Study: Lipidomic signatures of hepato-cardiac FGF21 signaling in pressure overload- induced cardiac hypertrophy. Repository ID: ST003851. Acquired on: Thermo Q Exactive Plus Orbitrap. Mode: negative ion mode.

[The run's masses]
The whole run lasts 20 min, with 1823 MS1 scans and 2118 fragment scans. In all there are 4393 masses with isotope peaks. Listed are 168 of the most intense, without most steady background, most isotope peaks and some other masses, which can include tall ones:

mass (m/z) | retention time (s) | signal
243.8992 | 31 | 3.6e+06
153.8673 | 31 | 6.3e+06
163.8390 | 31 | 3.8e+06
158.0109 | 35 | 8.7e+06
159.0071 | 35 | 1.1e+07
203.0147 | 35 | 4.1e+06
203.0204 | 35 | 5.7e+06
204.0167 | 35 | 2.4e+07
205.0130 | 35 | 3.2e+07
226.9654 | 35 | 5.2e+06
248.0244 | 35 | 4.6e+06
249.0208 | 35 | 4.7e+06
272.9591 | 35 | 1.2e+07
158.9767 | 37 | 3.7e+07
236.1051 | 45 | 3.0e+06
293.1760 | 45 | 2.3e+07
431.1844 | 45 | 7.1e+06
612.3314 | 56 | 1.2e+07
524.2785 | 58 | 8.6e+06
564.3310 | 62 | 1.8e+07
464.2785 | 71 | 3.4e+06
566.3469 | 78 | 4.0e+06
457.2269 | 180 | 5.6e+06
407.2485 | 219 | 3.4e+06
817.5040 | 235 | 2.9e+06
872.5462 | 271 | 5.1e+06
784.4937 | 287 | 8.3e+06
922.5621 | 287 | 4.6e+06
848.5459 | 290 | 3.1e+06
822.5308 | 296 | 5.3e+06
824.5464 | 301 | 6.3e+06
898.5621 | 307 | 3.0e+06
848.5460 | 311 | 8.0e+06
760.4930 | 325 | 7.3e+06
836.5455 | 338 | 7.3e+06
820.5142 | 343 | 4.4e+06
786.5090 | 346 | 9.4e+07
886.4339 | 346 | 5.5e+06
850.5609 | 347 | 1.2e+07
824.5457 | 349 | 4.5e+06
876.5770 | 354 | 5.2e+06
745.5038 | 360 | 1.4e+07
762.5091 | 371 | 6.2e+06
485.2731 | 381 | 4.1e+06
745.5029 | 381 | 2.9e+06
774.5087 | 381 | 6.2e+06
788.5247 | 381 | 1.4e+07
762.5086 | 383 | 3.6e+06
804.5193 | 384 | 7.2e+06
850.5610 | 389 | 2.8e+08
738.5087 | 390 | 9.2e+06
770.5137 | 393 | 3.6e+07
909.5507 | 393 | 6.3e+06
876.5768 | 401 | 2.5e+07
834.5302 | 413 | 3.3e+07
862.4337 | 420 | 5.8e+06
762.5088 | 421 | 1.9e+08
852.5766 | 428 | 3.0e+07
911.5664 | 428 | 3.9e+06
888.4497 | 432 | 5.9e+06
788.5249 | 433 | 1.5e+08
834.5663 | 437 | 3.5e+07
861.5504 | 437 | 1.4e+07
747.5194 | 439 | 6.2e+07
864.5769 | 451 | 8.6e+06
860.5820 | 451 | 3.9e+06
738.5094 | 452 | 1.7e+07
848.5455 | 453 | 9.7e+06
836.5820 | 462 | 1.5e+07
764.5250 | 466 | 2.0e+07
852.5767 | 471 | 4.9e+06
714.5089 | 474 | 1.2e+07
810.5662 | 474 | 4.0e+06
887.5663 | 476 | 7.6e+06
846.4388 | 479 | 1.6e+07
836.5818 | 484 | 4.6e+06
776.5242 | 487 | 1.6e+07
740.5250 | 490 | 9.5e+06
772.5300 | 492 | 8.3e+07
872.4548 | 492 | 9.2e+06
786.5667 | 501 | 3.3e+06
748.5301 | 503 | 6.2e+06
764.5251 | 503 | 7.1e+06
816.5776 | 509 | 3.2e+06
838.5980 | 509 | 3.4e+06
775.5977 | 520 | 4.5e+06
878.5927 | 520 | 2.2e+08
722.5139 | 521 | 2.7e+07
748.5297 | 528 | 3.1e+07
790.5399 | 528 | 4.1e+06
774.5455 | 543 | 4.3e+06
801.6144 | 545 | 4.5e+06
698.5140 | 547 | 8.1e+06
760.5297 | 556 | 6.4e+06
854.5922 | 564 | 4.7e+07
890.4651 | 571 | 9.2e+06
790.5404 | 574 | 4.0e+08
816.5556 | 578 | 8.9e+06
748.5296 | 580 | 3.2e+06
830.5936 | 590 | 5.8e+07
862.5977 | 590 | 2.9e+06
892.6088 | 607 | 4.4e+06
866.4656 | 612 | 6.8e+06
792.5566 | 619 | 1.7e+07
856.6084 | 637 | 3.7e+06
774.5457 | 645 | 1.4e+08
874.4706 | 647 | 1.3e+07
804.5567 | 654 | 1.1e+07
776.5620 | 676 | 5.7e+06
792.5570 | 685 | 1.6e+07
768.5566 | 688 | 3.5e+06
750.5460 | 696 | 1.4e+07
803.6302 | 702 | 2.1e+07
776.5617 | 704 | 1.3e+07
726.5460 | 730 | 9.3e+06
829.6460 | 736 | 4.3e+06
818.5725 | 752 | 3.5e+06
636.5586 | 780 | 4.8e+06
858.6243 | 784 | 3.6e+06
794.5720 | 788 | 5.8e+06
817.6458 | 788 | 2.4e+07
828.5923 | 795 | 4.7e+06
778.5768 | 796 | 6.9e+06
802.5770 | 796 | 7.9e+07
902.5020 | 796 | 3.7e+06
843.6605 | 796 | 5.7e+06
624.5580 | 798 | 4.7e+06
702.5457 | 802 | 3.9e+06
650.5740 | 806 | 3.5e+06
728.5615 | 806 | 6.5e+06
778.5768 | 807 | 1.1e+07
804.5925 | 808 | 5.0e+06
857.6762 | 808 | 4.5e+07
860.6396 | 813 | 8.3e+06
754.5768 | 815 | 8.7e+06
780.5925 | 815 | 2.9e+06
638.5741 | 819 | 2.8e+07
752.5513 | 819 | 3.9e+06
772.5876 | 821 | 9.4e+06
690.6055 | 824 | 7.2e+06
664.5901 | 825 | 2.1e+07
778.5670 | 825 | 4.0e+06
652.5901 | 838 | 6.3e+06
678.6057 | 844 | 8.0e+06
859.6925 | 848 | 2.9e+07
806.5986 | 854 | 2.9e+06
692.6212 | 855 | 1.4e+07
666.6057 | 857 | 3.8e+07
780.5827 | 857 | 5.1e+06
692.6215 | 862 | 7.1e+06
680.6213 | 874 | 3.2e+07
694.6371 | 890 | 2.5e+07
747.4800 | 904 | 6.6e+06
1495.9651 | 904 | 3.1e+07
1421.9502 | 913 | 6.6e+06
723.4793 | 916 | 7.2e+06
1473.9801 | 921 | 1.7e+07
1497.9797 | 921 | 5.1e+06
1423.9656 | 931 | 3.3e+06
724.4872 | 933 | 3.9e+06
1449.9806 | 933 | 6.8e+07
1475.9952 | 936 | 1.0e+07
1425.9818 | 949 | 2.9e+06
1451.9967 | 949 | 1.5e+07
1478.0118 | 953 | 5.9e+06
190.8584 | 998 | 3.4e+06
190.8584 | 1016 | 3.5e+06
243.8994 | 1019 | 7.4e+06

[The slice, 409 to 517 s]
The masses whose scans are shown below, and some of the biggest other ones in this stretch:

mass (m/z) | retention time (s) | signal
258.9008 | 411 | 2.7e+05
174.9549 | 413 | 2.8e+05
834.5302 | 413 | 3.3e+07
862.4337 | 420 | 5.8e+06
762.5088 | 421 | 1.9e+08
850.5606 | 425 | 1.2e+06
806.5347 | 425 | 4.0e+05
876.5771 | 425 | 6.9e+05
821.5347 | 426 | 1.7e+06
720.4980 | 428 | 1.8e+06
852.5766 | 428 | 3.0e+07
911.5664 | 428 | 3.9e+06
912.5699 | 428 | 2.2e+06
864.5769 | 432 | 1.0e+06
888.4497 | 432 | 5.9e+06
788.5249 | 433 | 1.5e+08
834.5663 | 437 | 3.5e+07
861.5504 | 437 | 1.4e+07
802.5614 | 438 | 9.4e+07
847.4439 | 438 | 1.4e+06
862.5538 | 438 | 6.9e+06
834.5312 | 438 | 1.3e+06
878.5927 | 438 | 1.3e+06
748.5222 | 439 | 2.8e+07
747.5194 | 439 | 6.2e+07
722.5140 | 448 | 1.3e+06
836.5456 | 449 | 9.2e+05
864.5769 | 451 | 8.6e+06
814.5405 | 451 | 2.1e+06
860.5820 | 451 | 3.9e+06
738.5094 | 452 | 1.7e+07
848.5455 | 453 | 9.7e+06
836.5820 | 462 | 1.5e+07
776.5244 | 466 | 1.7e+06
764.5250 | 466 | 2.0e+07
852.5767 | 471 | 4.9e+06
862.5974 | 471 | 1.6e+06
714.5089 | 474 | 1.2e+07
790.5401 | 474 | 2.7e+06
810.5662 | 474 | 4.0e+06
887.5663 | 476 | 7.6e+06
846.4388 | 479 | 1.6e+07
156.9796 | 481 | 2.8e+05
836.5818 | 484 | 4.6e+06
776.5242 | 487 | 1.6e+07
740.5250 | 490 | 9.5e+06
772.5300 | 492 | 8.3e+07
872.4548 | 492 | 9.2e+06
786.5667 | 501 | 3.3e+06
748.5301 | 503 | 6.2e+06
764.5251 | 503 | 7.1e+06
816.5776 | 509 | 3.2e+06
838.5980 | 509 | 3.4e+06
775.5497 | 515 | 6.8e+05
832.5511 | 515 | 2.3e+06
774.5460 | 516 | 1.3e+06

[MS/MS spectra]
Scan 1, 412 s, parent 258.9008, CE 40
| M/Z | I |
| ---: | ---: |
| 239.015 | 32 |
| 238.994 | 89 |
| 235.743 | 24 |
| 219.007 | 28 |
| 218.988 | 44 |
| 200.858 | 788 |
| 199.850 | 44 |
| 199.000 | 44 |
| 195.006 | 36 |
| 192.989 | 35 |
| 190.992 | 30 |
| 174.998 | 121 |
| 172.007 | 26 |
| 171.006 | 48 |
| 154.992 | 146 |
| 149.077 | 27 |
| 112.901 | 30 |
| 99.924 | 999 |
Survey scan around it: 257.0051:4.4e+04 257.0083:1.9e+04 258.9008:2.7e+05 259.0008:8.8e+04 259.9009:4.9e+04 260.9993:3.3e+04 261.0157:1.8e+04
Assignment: Likely inorganic or metal-containing ion. Estimated probability 0.80.

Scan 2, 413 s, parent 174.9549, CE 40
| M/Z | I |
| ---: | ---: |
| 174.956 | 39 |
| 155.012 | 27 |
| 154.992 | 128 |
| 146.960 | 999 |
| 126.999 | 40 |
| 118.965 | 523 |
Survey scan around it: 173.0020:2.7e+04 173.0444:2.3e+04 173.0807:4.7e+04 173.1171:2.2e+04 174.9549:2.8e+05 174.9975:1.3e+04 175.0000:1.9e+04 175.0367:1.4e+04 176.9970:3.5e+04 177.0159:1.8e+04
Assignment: Likely inorganic or metal-containing ion. A better scan would help confirm this. Estimated probability 0.78.

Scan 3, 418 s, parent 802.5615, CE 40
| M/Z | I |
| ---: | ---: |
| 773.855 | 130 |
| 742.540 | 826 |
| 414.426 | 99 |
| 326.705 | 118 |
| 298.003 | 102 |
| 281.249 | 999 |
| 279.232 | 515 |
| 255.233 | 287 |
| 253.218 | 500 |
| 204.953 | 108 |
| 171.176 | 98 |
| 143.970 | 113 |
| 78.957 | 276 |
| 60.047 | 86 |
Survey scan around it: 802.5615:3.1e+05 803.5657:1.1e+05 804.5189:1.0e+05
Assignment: phosphatidylcholine; PC 34:2; C42H80NO8P; [M+HCOO]-.
Peak assignments:
- 742.540 C41H77NO8P- (C2H4O2 lost)
- 281.249 C18H33O2-
- 279.232 C18H31O2-
- 255.233 C16H31O2-
- 253.218 C16H29O2-
- 171.176 C11H23O-
- 143.970 C4O6-•

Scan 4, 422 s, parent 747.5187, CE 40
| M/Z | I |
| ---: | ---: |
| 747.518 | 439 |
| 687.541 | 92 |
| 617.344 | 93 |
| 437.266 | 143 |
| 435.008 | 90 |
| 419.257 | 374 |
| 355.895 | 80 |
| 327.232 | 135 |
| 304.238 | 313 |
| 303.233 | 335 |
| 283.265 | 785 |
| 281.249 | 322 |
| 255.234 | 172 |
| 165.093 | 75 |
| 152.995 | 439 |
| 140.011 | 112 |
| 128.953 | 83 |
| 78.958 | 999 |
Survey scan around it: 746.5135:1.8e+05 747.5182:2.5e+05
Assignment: PG 16:0_18:1, C40H77O10P, [M-H]-; phosphatidylglycerol (or its isomer BMP) by its class-specific fragments.
Peak assignments:
- 747.518 C40H76O10P- (precursor)
- 437.266 C21H42O7P-
- 419.257 C21H40O6P-
- 327.232 C22H31O2-
- 303.233 C20H31O2-
- 283.265 C18H35O2-
- 140.011 C6H4O4-•

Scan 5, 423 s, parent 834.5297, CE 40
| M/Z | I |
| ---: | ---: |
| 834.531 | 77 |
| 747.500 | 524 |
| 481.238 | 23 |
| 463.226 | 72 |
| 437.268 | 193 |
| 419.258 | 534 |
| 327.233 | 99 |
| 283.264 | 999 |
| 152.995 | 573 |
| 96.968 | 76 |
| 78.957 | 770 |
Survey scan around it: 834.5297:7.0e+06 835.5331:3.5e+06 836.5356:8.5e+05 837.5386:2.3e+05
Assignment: Fragments are those of a phosphatidylserine. Mass fits PS 18:0_22:6, C46H78NO10P, as [M-H]-. Chain lengths come from the fragments; sn-positions and double-bond positions are open.
Peak assignments:
- 834.531 C46H77NO10P- (precursor)
- 463.226 C25H36O6P-
- 419.258 C28H35O3-
- 327.233 C22H31O2-
- 283.264 C18H35O2-

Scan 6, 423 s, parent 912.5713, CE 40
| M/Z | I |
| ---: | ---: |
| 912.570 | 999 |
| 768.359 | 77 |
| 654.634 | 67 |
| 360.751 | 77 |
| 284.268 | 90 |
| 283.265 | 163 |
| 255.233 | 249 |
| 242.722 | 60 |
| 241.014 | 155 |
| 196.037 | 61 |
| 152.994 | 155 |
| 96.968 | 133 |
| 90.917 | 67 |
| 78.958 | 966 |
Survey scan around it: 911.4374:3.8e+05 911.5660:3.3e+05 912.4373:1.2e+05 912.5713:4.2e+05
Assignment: Composition C49H84O13P-; not identified further. What was isolated is the M+1 isotope of that ion.

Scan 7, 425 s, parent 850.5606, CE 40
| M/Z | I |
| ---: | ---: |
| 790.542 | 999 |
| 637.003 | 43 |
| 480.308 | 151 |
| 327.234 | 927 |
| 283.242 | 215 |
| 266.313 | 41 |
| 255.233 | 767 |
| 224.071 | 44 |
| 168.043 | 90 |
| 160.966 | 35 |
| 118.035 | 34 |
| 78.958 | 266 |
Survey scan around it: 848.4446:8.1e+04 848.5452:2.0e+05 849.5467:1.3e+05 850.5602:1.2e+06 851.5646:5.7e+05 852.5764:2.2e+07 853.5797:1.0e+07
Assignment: phosphatidylcholine; PC 16:0_22:6; C46H80NO8P; [M+HCOO]-. Double-bond positions are not determined.
Peak assignments:
- 480.308 C23H47NO7P-
- 327.234 C22H31O2-
- 255.233 C16H31O2-
- 224.071 C14H10NO2-
- 168.043 C4H11NO4P-

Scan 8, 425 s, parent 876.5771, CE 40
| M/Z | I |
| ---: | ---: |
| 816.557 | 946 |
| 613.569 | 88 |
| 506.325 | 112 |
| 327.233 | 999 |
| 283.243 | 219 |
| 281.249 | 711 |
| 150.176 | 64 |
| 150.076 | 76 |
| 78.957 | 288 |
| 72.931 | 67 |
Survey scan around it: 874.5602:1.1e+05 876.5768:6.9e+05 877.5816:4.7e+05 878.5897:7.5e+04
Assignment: phosphatidylcholine; PC 18:1_22:6; C48H82NO8P; [M+HCOO]-. Double-bond positions are not determined.
Peak assignments:
- 506.325 C25H49NO7P-
- 327.233 C22H31O2-
- 283.243 C21H31-
- 281.249 C18H33O2-
- 150.076 C5H12NO4-

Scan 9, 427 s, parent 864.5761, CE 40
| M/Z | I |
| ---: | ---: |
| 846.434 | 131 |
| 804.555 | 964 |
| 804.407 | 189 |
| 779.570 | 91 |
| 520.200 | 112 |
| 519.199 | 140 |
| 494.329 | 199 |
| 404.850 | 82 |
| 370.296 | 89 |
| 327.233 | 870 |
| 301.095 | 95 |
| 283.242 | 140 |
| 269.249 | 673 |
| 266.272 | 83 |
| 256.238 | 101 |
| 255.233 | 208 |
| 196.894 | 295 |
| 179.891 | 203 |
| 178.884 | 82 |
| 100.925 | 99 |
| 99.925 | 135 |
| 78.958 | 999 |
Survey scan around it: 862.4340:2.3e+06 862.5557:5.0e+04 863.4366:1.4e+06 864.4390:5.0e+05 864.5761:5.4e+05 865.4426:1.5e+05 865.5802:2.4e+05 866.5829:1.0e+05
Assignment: PC 17:0_22:6, C47H82NO8P, [M+HCOO]-; phosphatidylcholine by its class-specific fragments.
Peak assignments:
- 804.555 C46H79NO8P- (C2H4O2 lost)
- 370.296 C21H40NO4-
- 327.233 C22H31O2-
- 283.242 C21H31-
- 269.249 C17H33O2-
- 255.233 C16H31O2-

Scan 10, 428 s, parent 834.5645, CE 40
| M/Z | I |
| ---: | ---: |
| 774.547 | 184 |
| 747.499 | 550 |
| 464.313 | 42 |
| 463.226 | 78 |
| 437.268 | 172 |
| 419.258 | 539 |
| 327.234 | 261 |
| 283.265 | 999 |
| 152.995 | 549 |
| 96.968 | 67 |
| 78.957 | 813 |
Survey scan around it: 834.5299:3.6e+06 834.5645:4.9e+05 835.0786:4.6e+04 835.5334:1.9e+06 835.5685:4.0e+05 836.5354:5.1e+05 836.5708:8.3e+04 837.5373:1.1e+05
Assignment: Composition C47H81NO9P-; not identified further. Estimated probability 0.95. Likely class: Glycerophospholipids.
Peak assignments:
- 747.499 C46H70NO5P-•
- 464.313 C23H47NO6P-
- 463.226 C25H36O6P-
- 437.268 C21H42O7P-
- 419.258 C28H35O3-
- 327.234 C22H31O2-
- 283.265 C18H35O2-
- 152.995 C3H6O5P-

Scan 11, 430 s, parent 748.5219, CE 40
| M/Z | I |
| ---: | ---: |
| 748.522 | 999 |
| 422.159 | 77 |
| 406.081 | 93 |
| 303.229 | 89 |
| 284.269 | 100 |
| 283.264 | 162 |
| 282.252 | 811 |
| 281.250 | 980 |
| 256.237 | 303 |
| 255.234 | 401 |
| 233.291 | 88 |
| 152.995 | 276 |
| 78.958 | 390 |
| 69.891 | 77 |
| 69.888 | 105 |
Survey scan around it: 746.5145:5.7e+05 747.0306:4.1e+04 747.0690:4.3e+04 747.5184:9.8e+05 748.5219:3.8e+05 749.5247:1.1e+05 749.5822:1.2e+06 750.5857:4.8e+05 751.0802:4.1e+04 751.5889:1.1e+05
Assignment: Composition C40H76O10P-; not identified further. What was isolated is the M+1 isotope of that ion.

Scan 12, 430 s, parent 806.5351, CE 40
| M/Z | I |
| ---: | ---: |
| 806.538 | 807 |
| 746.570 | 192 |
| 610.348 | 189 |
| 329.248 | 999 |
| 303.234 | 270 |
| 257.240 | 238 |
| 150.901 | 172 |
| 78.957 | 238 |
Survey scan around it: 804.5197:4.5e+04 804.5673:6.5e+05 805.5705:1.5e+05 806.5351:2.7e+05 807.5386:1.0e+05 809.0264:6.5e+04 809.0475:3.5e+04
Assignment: Ion formula probably C45H77NO9P-. Estimated probability 0.73. Likely class: Glycerophospholipids.
Peak assignments:
- 806.538 C45H77NO9P- (precursor)
- 329.248 C22H33O2-

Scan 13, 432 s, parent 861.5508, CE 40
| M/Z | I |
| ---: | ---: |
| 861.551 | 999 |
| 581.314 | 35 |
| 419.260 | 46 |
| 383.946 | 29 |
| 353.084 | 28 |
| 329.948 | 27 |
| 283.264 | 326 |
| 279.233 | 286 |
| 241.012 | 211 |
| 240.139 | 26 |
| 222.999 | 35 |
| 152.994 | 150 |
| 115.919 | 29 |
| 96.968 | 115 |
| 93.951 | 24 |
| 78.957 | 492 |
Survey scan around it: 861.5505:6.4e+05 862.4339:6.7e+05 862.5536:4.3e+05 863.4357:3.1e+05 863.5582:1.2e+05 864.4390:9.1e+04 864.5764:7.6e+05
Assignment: Level 3: PI 18:0_18:2 | C45H83O13P | [M-H]-. Double-bond positions are not determined.
Peak assignments:
- 861.551 C45H82O13P- (precursor)
- 419.260 C28H35O3-
- 283.264 C18H35O2-
- 279.233 C18H31O2-
- 241.012 C6H10O8P-

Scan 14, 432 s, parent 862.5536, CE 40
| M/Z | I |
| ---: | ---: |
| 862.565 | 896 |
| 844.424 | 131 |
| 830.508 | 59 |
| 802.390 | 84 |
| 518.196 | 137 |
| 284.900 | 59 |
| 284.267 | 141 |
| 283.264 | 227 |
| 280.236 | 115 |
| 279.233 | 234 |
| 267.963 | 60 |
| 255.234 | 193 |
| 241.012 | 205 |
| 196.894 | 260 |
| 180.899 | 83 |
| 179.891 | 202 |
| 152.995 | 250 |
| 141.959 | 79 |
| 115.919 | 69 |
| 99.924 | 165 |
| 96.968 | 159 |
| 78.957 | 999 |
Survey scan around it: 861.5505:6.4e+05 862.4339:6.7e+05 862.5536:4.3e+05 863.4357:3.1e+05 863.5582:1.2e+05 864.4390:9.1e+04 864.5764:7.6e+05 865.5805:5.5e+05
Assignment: Composition C45H82O13P-; not identified further. What was isolated is the M+1 isotope of that ion. The spectrum may be mixed.

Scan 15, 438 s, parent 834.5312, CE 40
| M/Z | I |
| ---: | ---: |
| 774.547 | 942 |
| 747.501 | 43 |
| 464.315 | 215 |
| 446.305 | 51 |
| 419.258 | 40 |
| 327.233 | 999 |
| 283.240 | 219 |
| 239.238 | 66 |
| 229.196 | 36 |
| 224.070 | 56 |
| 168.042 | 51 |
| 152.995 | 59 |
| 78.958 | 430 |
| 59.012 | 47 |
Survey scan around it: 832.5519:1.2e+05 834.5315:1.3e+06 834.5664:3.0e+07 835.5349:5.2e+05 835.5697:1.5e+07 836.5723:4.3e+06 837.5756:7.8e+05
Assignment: Composition C46H77NO10P-; not identified further. The spectrum may be mixed.

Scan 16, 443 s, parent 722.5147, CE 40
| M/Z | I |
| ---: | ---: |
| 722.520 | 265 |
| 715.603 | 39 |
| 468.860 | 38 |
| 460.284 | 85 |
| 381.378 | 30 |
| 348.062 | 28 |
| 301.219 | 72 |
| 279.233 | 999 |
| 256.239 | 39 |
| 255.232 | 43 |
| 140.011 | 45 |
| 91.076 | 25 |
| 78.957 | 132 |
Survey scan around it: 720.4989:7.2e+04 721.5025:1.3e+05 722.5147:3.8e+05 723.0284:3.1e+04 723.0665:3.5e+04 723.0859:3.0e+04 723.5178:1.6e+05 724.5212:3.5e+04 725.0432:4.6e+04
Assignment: Likely formula C41H74NO7P ([M-H]-, ion C41H73NO7P-). Estimated probability 0.98. Likely class: Glycerophospholipids.
Peak assignments:
- 722.520 C41H73NO7P- (precursor)
- 460.284 C23H43NO6P-
- 279.233 C18H31O2-
- 255.232 C16H31O2-

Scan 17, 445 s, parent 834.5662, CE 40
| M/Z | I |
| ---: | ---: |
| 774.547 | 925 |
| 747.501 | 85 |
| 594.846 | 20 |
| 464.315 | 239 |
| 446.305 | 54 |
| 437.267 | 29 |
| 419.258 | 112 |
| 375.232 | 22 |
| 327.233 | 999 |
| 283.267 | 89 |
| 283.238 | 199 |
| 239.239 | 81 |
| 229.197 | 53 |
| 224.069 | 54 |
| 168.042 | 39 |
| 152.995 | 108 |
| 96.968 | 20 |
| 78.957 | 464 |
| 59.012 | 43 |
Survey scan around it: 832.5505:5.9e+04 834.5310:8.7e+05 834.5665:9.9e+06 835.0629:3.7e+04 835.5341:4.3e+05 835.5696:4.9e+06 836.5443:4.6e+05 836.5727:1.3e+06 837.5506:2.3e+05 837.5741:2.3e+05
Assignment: Probably PC O-38:7, C46H80NO7P, as [M+HCOO]-.

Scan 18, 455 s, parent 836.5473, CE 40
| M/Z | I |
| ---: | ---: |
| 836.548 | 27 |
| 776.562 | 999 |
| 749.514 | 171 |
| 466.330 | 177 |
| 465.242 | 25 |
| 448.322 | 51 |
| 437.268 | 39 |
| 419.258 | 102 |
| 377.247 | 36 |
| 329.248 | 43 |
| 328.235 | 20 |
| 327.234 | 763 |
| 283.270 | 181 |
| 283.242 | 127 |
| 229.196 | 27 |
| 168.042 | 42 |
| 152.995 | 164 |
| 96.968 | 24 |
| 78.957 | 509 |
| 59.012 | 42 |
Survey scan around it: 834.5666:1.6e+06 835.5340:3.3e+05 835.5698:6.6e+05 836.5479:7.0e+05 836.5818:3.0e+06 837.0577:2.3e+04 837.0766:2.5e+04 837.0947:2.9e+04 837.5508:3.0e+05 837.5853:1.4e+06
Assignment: Composition C46H79NO10P-; not identified further. The spectrum may be mixed.

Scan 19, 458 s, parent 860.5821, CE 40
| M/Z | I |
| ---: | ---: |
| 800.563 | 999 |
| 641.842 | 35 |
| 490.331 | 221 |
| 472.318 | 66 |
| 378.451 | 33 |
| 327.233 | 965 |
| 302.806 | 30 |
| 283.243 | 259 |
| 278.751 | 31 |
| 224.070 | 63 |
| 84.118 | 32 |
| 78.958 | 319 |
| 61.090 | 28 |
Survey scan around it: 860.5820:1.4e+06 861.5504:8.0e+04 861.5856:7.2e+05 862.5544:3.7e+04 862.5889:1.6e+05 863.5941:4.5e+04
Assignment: Composition C49H83NO9P-; not identified further. Estimated probability 0.97. Likely class: Glycerophospholipids.
Peak assignments:
- 327.233 C22H31O2-
- 283.243 C21H31-
- 224.070 C7H15NO5P-

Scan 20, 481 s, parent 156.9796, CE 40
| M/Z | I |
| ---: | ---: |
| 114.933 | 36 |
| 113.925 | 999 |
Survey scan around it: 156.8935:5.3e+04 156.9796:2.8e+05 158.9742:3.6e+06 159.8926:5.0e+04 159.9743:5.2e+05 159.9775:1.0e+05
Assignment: Likely inorganic or metal-containing ion. Estimated probability 0.80.

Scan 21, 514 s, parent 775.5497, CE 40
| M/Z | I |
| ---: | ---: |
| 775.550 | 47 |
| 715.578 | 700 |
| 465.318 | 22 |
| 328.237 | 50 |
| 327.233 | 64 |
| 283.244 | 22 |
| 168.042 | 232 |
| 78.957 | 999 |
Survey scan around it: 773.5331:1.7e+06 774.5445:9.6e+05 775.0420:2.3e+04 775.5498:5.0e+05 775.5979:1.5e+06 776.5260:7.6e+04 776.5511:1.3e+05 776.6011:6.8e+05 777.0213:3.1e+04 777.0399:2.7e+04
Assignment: Composition C42H80O10P-; not identified further. A better scan would help confirm this. Some main peaks are unassigned, so the spectrum may be mixed. The spectrum may be mixed.

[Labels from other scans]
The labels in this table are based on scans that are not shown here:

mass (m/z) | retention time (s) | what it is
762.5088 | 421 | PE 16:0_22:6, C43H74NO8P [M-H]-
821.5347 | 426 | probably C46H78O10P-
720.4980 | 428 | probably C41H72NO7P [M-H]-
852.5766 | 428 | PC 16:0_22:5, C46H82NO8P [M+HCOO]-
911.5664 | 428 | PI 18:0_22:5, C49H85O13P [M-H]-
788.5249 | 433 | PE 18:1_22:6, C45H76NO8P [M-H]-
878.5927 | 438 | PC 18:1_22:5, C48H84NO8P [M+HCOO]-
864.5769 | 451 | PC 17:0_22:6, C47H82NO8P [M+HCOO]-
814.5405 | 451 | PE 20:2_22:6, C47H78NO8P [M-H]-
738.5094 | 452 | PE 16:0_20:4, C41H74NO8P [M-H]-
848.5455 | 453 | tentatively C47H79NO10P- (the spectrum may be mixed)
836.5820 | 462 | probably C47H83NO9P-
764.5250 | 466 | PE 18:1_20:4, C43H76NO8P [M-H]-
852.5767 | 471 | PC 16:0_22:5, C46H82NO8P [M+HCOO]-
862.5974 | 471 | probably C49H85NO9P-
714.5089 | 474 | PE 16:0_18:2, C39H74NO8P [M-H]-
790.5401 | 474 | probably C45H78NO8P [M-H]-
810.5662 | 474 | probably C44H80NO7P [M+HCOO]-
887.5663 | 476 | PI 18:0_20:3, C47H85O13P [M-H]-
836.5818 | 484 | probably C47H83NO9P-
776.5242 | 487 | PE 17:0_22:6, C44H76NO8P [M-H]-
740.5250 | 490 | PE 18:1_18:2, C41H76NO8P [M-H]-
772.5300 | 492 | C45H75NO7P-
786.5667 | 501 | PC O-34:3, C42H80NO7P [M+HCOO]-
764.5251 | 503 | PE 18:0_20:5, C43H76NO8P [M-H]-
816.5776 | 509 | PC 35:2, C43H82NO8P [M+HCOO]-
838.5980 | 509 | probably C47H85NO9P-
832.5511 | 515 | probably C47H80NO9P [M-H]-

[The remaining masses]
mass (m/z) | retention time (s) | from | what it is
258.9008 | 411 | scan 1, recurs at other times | probably an inorganic or metal-containing ion (perhaps background, or a peak's tail)
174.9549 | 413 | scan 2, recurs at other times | probably an inorganic or metal-containing ion (perhaps background, or a peak's tail)
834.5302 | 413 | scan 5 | PS 18:0_22:6, C46H78NO10P [M-H]-
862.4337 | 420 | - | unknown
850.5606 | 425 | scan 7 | PC 16:0_22:6, C46H80NO8P [M+HCOO]-
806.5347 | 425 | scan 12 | tentatively C45H77NO9P-
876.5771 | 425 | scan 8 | PC 18:1_22:6, C48H82NO8P [M+HCOO]-
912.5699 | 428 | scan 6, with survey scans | probably an isotope peak of 911.5664
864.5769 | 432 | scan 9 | PC 17:0_22:6, C47H82NO8P [M+HCOO]-
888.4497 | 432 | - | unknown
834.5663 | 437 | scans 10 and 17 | likely PC O-38:7, C46H80NO7P [M+HCOO]-
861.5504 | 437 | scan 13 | PI 18:0_18:2, C45H83O13P [M-H]-
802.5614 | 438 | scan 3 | PC 34:2, C42H80NO8P [M+HCOO]-
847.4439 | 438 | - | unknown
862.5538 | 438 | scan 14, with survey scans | probably an isotope peak of 861.5504
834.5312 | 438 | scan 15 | probably C46H77NO10P- (the spectrum may be mixed)
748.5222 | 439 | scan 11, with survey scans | probably an isotope peak of 747.5194
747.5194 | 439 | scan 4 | PG 16:0_18:1 or its isomer BMP, C40H77O10P [M-H]-
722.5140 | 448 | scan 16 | probably C41H74NO7P [M-H]-
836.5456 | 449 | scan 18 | probably C46H79NO10P- (the spectrum may be mixed)
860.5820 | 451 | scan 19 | C49H83NO9P-
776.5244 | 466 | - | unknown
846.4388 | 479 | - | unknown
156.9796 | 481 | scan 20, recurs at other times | probably an inorganic or metal-containing ion (perhaps background, or a peak's tail)
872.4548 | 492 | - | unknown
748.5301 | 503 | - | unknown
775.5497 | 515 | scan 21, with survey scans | probably an isotope peak of 774.5460, and not the ion that its scan alone suggests
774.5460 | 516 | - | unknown